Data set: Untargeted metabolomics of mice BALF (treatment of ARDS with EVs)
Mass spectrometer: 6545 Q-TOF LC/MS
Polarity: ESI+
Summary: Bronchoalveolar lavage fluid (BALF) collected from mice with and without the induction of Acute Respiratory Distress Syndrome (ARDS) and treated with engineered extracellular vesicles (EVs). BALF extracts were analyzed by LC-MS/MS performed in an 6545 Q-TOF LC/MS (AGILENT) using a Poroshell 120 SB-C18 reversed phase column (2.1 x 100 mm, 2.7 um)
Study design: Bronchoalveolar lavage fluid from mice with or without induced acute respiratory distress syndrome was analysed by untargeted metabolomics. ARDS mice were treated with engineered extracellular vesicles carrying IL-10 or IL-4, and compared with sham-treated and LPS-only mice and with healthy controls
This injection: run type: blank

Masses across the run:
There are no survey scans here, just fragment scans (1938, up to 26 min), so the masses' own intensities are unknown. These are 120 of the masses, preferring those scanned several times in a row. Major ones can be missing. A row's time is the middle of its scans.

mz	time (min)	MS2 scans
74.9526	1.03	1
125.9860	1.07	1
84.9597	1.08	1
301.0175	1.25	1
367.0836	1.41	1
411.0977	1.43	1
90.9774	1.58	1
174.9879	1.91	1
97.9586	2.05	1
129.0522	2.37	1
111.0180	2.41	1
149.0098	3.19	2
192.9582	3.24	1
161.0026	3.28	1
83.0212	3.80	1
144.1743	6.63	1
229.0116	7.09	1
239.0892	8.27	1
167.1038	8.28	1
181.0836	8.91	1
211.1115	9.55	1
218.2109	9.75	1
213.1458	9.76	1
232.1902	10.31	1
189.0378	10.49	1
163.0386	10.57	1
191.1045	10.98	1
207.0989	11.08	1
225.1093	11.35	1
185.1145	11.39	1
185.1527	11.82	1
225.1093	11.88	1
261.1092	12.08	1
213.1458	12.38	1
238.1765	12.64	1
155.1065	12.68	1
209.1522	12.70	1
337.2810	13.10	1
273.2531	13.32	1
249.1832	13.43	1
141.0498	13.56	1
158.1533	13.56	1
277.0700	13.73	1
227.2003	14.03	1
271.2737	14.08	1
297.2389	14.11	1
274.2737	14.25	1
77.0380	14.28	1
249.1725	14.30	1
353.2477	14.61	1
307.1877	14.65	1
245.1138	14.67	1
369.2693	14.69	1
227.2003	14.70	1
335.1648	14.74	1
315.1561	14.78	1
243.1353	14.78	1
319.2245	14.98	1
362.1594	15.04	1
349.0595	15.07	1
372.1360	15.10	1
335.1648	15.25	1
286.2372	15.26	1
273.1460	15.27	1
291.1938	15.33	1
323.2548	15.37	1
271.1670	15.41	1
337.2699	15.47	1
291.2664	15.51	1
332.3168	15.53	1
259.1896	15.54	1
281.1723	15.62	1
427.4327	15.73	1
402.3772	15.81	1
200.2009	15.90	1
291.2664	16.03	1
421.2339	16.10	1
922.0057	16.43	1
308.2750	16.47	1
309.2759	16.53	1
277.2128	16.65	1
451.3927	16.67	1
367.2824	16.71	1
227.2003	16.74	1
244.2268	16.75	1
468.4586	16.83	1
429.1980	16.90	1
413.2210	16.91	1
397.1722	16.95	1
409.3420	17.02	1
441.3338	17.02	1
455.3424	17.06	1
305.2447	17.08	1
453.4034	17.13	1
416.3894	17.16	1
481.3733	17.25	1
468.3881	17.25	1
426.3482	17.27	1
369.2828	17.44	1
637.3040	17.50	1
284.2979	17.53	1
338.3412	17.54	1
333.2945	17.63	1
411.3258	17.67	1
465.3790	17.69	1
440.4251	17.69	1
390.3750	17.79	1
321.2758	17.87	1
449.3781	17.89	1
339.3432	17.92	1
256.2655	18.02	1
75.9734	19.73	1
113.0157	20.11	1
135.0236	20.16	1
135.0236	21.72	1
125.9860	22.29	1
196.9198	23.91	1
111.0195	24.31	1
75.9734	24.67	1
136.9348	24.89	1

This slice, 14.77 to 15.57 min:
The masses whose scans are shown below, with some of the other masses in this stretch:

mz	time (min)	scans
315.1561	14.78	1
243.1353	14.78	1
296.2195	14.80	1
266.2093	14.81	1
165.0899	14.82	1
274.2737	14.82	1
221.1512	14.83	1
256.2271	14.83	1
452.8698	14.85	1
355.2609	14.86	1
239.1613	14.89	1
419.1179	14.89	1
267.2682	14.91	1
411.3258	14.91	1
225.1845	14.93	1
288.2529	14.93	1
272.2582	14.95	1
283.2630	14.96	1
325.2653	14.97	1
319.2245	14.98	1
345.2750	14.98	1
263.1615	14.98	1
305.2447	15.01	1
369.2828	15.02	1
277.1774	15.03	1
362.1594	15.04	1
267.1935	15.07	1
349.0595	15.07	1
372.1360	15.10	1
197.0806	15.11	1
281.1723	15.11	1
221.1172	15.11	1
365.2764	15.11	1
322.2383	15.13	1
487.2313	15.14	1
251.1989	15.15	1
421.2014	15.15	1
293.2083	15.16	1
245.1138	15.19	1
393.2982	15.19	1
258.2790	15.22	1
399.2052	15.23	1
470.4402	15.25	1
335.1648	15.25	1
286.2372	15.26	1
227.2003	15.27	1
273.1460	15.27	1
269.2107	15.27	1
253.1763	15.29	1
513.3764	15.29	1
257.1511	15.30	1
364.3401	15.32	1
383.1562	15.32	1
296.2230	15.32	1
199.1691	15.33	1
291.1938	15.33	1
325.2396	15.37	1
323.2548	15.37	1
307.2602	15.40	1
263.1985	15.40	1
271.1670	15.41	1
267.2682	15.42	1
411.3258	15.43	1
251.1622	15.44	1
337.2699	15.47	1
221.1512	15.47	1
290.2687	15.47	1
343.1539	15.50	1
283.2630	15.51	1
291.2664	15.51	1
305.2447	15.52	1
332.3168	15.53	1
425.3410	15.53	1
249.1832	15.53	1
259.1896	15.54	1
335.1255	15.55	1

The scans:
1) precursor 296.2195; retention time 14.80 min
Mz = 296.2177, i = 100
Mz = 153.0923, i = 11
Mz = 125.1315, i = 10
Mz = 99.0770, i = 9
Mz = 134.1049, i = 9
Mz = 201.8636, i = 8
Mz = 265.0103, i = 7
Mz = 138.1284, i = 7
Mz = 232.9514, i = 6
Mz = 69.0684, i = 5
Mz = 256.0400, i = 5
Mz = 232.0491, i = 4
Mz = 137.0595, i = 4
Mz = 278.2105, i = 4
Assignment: No confident formula. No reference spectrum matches.

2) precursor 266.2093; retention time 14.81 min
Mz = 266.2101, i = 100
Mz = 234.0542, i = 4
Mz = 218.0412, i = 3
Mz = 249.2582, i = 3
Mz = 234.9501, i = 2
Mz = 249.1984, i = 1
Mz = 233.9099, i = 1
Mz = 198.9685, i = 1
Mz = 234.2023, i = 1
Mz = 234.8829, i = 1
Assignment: Best ion formula, uncertain: C14H29NNaO2+. Another ion of the same compound would help confirm this.

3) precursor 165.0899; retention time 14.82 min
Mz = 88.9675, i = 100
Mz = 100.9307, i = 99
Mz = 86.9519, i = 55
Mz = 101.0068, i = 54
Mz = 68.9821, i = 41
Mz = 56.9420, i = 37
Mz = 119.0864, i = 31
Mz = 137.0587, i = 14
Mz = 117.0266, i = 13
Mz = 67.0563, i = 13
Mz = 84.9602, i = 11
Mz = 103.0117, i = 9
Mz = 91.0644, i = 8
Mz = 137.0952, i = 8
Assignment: Mass differences fit C2H4 to 137.0587. No confident formula. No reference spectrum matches.

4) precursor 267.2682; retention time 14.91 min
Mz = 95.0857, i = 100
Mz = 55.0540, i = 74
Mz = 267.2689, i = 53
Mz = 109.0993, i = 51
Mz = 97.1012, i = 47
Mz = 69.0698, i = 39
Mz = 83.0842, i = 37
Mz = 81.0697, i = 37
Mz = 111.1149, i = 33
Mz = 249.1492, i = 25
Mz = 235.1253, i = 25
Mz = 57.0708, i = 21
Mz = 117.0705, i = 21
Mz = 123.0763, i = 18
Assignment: The ion is C18H35O+. Estimated probability 1.00. Class: Fatty Acyls.
Annotated peaks: 55.0540 C4H7+ | 57.0708 C4H9+ | 69.0698 C5H9+ | 81.0697 C6H9+ | 95.0857 C7H11+ | 97.1012 C7H13+ | 267.2689 C18H35O+ precursor

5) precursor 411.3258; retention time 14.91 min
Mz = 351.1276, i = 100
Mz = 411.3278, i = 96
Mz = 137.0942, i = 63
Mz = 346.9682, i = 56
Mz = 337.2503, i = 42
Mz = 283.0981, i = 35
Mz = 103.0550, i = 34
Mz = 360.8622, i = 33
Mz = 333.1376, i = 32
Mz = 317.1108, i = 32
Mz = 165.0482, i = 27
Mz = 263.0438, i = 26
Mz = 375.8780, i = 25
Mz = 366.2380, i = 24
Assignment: No confident formula. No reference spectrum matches.

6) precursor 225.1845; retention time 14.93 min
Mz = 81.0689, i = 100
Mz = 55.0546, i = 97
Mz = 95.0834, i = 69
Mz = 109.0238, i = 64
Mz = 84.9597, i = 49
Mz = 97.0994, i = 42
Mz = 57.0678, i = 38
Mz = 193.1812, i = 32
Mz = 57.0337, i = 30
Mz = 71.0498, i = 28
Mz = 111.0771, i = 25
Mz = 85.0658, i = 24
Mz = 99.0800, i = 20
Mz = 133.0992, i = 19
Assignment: Best ion formula, uncertain: C14H25O2+. Much of the strong signal is not assigned to this ion.

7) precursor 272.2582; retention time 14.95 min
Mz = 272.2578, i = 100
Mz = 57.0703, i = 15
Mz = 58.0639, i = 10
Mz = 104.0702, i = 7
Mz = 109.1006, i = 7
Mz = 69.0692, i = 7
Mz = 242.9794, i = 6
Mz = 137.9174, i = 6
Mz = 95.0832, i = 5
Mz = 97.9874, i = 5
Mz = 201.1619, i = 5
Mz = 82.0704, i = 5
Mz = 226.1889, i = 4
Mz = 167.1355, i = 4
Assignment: Best ion formula, uncertain: C16H34NO2+.

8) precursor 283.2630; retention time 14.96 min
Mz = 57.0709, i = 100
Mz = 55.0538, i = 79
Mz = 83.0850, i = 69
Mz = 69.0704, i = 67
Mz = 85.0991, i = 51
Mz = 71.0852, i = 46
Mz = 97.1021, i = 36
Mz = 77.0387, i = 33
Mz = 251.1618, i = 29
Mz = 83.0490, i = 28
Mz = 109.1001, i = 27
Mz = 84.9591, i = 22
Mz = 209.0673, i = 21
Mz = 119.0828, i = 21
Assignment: The ion is C18H35O2+. Estimated probability 1.00.
Annotated peaks: 55.0538 C4H7+ | 57.0709 C4H9+ | 69.0704 C5H9+ | 71.0852 C5H11+ | 77.0387 C6H5+ | 83.0490 C5H7O+ | 83.0850 C6H11+ | 97.1021 C7H13+ | 109.1001 C8H13+

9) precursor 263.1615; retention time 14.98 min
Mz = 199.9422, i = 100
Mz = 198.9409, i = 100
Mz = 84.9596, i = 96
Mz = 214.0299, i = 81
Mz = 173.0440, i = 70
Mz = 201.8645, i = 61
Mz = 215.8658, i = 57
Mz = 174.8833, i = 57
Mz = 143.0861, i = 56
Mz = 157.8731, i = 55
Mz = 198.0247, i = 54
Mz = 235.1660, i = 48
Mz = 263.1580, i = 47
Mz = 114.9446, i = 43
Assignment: Mass differences fit CO to 235.1660. No confident formula. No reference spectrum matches.

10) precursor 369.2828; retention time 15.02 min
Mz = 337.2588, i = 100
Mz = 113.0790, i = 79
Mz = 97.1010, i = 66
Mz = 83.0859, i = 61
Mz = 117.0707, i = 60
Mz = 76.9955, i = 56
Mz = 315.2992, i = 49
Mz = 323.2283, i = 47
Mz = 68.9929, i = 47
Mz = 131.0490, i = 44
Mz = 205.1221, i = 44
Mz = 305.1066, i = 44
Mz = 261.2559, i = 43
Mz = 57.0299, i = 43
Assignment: No confident formula. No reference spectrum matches.

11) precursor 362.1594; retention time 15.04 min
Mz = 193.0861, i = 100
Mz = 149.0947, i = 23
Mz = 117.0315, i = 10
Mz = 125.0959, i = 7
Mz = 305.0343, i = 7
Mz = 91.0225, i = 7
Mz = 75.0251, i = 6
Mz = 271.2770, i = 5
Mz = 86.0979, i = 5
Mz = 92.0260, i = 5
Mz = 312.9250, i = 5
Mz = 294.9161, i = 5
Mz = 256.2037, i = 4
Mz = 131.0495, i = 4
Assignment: Best ion formula, uncertain: C19H24NO6+. Estimated probability 0.82.
Annotated peaks: 125.0959 C8H13O+ | 131.0495 C9H7O+ | 193.0861 C11H13O3+

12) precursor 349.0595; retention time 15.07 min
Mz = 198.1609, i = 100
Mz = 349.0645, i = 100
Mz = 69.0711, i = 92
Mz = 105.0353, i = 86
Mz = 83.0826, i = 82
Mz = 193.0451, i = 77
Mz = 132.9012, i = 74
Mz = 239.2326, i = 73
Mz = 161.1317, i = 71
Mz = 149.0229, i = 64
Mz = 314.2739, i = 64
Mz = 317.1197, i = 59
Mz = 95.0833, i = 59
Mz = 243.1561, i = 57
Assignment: No confident formula. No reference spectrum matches.

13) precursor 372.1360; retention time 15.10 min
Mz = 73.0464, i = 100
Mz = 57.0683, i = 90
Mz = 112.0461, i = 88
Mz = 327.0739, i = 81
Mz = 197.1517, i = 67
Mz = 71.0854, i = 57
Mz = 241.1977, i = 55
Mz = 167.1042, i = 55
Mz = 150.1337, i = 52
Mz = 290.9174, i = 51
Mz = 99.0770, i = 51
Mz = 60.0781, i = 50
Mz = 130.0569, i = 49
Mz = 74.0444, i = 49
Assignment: No confident formula. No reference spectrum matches.

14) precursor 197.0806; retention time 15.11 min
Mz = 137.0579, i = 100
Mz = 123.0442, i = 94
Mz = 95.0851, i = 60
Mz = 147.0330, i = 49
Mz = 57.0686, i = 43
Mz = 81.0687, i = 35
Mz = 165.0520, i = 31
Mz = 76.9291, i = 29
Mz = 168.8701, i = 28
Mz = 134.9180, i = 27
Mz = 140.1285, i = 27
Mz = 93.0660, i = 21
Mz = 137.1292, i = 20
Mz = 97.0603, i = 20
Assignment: The ion is C10H13O4+. A better scan would help confirm this. Much of the strong signal is not assigned to this ion.

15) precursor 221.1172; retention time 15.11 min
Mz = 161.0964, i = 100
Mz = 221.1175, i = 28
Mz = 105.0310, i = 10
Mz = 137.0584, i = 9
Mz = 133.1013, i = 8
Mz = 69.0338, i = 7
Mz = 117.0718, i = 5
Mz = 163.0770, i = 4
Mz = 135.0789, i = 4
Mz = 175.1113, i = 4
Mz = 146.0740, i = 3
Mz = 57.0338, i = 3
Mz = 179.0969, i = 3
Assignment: Best ion formula, uncertain: C13H17O3+. Another ion of the same compound would help confirm this. Estimated probability 0.87.
Annotated peaks: 69.0338 C4H5O+ | 133.1013 C10H13+ loss of C3H4O3 | 161.0964 C11H13O+ loss of C2H4O2 | 221.1175 C13H17O3+ precursor

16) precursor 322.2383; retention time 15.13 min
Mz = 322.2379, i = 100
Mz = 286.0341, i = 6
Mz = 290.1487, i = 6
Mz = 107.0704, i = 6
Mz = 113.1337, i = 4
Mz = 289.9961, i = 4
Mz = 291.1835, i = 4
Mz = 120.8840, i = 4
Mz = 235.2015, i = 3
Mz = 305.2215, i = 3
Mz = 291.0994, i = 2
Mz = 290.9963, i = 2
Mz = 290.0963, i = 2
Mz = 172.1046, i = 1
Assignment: Best ion formula, uncertain: C19H32NO3+.

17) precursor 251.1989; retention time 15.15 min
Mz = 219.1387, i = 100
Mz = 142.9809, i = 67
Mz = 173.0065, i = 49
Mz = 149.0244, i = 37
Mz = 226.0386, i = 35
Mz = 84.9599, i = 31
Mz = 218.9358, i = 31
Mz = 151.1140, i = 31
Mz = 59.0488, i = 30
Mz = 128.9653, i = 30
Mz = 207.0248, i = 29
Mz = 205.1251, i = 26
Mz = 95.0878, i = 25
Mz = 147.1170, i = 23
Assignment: No confident formula. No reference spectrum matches.

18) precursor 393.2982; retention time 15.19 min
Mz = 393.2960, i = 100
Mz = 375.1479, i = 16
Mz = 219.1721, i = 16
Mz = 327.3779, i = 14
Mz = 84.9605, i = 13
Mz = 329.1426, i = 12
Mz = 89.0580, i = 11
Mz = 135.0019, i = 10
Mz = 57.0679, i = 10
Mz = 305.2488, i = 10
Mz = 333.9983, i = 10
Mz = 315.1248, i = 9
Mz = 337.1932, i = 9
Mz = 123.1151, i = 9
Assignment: No confident formula. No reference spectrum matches.

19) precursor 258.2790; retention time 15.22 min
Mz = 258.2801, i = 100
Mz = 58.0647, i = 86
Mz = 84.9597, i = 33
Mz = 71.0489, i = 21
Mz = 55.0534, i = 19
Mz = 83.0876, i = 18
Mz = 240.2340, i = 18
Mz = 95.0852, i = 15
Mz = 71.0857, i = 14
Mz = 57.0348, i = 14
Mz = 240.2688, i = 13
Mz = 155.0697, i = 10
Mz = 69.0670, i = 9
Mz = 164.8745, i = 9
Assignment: Best ion formula, uncertain: C16H36NO+. Estimated probability 0.79.
Annotated peaks: 55.0534 C4H7+ | 57.0348 C3H5O+ | 58.0647 C3H8N+ | 71.0489 C4H7O+ | 71.0857 C5H11+ | 95.0852 C7H11+ | 240.2688 C16H34N+ loss of H2O | 258.2801 C16H36NO+ precursor

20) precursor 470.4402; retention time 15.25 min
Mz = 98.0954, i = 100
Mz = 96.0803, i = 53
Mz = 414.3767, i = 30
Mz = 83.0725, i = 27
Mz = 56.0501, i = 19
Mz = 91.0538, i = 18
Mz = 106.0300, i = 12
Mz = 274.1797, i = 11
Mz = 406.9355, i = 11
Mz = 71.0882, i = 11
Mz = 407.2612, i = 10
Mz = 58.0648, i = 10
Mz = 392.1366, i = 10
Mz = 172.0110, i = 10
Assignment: Mass differences fit C4H8 to 414.3767. Ranked ion formulas (unconfirmed): C32H56NO+ 0.58. The first would be C32H55NO as [M+H]+. If C32H56NO+: peaks explained: 414.3767 C28H48NO+, 106.0300 C6H4NO+, 98.0954 C6H12N+, 96.0803 C6H10N+, 91.0538 C7H7+, 58.0648 C3H8N+, 56.0501 C3H6N+. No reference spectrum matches.

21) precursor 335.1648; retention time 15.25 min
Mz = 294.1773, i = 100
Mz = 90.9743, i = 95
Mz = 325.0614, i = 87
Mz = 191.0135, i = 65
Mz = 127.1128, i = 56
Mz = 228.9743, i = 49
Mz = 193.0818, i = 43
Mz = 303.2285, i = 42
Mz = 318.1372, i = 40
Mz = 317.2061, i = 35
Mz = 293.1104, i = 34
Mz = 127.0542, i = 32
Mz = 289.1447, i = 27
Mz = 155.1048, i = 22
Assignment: Mass differences fit NH3 to 318.1372. No confident formula. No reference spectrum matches.

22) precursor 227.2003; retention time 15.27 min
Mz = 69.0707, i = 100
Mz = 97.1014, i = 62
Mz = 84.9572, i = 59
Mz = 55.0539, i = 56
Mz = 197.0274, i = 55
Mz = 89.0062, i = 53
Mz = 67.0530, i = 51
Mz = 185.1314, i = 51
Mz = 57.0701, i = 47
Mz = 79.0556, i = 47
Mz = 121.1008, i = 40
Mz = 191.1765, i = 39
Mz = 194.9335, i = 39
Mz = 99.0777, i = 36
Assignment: The ion is C14H27O2+.

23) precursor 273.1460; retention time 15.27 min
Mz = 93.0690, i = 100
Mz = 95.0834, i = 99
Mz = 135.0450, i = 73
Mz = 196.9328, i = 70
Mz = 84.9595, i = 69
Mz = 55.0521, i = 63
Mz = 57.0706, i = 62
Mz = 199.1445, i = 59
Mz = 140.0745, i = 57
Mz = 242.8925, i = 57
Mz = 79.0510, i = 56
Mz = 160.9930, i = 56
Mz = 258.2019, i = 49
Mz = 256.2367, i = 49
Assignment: Mass differences fit C2H2O3 to 199.1445. No confident formula. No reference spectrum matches.

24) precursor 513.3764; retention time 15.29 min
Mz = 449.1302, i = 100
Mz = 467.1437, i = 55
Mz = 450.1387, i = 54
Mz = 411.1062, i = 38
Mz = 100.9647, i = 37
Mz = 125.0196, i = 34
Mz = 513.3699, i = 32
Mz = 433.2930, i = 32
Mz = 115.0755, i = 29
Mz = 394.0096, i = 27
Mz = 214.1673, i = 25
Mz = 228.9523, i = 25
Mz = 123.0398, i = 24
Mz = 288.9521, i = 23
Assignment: No confident formula. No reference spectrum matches.

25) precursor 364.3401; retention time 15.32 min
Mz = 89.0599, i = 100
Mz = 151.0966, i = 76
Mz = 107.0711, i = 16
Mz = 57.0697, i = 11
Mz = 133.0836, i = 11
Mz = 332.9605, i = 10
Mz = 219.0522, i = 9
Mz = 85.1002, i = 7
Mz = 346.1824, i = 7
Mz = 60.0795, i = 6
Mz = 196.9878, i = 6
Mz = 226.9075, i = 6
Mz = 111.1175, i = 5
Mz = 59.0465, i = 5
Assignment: No confident formula. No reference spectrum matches.

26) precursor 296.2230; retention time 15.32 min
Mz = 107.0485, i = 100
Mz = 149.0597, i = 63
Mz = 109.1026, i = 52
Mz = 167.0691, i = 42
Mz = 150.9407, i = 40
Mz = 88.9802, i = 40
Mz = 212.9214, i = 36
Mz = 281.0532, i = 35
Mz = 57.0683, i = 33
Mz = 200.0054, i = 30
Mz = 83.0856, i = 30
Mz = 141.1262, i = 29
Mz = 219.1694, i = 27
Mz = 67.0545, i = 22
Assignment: The ion is C17H30NO3+.

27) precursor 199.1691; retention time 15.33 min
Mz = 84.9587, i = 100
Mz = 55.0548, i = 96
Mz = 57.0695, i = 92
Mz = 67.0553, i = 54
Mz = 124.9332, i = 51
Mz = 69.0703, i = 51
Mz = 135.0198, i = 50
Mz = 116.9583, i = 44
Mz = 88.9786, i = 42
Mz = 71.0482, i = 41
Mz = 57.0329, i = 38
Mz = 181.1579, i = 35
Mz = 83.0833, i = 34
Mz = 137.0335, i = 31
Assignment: Best ion formula, uncertain: C12H23O2+. Much of the strong signal is not assigned to this ion.

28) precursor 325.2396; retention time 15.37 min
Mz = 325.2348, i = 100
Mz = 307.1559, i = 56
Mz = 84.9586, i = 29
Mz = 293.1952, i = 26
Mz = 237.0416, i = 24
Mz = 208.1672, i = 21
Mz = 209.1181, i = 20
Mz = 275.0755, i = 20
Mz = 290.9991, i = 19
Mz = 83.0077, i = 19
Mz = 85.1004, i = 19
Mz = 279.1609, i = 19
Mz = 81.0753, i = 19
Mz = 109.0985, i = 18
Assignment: No confident formula. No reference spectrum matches.

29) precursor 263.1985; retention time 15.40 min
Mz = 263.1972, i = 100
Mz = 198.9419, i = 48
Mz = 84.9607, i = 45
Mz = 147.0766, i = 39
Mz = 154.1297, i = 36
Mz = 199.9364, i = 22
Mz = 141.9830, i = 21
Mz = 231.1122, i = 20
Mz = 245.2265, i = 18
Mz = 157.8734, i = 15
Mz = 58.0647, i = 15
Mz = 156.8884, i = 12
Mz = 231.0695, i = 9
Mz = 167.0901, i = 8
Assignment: Best ion formula, uncertain: C15H28NaO2+. Another ion of the same compound would help confirm this. Much of the strong signal is not assigned to this ion.

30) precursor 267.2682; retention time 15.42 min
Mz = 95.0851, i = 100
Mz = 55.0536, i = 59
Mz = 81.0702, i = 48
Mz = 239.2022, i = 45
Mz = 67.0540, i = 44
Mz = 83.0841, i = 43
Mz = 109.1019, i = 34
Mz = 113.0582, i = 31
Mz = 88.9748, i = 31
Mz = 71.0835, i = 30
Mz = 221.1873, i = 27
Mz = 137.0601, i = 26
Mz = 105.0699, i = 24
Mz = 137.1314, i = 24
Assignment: The ion is C18H35O+.

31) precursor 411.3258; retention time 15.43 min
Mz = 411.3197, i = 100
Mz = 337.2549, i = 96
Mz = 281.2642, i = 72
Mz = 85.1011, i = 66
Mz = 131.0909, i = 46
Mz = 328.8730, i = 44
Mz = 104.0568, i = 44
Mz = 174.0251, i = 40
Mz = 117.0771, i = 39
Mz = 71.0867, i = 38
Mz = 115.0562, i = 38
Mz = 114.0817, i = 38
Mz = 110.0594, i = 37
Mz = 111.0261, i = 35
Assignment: No confident formula. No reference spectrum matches.

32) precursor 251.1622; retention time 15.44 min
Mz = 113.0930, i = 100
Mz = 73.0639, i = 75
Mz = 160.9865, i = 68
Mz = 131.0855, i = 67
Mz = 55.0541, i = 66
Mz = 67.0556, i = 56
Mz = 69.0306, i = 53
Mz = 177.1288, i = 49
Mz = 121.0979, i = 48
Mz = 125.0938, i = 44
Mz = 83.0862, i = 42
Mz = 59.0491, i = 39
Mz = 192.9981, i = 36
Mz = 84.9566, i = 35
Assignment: No confident formula. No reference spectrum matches.

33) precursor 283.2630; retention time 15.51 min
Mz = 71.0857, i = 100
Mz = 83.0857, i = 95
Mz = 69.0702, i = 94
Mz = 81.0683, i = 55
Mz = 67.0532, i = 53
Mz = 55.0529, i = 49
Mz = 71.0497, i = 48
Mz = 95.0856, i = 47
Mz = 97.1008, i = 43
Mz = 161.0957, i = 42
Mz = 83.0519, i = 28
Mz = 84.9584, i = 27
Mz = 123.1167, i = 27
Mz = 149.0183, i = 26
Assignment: C18H35O2+; most likely C18H34O2 as [M+H]+. No structure assigned. Estimated probability 0.85. Class: Fatty Acyls.
Annotated peaks: 67.0532 C5H7+ | 69.0702 C5H9+ | 71.0497 C4H7O+ | 71.0857 C5H11+ | 83.0857 C6H11+ | 95.0856 C7H11+ | 97.1008 C7H13+ | 123.1167 C9H15+

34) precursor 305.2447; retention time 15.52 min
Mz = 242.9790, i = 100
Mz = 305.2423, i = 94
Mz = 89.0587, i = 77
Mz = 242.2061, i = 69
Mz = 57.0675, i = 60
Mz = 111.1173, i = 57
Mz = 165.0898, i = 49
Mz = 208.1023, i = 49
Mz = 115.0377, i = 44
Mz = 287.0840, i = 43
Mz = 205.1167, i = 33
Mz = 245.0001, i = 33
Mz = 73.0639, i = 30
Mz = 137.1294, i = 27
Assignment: Elutes with scan 33, and the two masses fit one molecule, C18H34O2, as [M+H]+ there and [M+Na]+ here. Without that clue: No confident formula. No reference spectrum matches.

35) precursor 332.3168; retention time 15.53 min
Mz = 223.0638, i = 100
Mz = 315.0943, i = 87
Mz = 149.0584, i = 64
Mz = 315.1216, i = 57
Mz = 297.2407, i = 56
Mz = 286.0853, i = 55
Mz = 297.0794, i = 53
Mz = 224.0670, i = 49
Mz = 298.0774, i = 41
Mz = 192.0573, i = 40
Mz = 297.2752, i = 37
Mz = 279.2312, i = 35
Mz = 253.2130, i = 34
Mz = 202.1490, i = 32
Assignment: No confident formula. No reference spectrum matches.

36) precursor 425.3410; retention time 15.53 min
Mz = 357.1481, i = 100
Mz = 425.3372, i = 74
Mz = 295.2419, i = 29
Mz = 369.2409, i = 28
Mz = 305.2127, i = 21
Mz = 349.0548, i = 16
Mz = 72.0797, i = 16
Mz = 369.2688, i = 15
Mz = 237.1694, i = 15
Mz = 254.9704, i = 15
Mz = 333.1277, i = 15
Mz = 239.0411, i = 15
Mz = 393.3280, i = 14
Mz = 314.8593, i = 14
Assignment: No confident formula. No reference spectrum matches.

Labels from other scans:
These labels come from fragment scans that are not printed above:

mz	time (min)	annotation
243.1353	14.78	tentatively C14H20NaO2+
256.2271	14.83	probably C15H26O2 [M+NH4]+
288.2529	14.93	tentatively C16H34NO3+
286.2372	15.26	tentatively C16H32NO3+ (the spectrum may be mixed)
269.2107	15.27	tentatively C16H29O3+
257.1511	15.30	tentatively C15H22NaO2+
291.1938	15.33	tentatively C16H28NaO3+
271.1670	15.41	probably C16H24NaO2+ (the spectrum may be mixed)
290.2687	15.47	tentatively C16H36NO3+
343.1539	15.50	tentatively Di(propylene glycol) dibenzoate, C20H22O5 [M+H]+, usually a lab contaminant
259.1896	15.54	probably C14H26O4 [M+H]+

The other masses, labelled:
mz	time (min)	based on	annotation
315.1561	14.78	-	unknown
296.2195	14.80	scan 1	unknown
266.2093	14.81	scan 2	tentatively C14H29NNaO2+
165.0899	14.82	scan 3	unknown
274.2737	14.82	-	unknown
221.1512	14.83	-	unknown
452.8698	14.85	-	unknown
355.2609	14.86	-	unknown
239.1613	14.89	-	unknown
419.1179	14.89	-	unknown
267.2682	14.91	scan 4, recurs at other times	C18H35O+ (perhaps background, or a peak's tail)
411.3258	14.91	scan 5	unknown
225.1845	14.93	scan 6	tentatively C14H25O2+ (the spectrum may be mixed)
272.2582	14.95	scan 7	tentatively C16H34NO2+
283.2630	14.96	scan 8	C18H35O2+
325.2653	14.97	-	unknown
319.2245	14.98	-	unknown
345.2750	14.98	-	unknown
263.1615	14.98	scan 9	unknown
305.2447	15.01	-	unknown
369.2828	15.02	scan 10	unknown
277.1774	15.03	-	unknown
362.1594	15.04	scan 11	tentatively C19H24NO6+
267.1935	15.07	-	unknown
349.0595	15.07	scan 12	unknown
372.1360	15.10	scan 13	unknown
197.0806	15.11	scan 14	probably C10H13O4+ (the spectrum may be mixed)
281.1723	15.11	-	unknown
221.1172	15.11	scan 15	tentatively C13H17O3+
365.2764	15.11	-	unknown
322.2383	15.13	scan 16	tentatively C19H32NO3+
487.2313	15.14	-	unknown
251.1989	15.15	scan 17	unknown
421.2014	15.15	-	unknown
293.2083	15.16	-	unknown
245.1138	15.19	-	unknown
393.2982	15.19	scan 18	unknown
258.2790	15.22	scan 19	tentatively C16H36NO+
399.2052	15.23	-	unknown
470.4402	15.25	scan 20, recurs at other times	unknown (perhaps background, or a peak's tail)
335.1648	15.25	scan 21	unknown
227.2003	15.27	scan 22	probably C14H27O2+
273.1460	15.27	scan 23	unknown
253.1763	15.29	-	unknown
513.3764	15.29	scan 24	unknown
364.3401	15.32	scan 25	unknown
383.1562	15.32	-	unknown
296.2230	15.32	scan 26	probably C17H30NO3+
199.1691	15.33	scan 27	tentatively C12H23O2+ (the spectrum may be mixed)
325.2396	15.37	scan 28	unknown
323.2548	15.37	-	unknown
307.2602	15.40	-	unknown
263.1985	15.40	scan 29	tentatively C15H28NaO2+ (the spectrum may be mixed)
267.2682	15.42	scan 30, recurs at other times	probably C18H35O+ (perhaps background, or a peak's tail)
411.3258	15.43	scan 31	unknown
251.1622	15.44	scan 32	unknown
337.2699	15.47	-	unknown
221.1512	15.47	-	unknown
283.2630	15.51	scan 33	probably C18H34O2 [M+H]+
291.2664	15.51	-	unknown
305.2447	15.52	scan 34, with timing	probably [M+Na]+ of the molecule that gives 283.2630 (C18H34O2)
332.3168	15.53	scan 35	unknown
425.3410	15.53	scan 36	unknown
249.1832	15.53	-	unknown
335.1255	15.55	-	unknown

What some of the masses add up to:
- At 15.51 min, 2 masses probably come from one molecule, C18H34O2: 283.2630 [M+H]+ and 305.2447 [M+Na]+.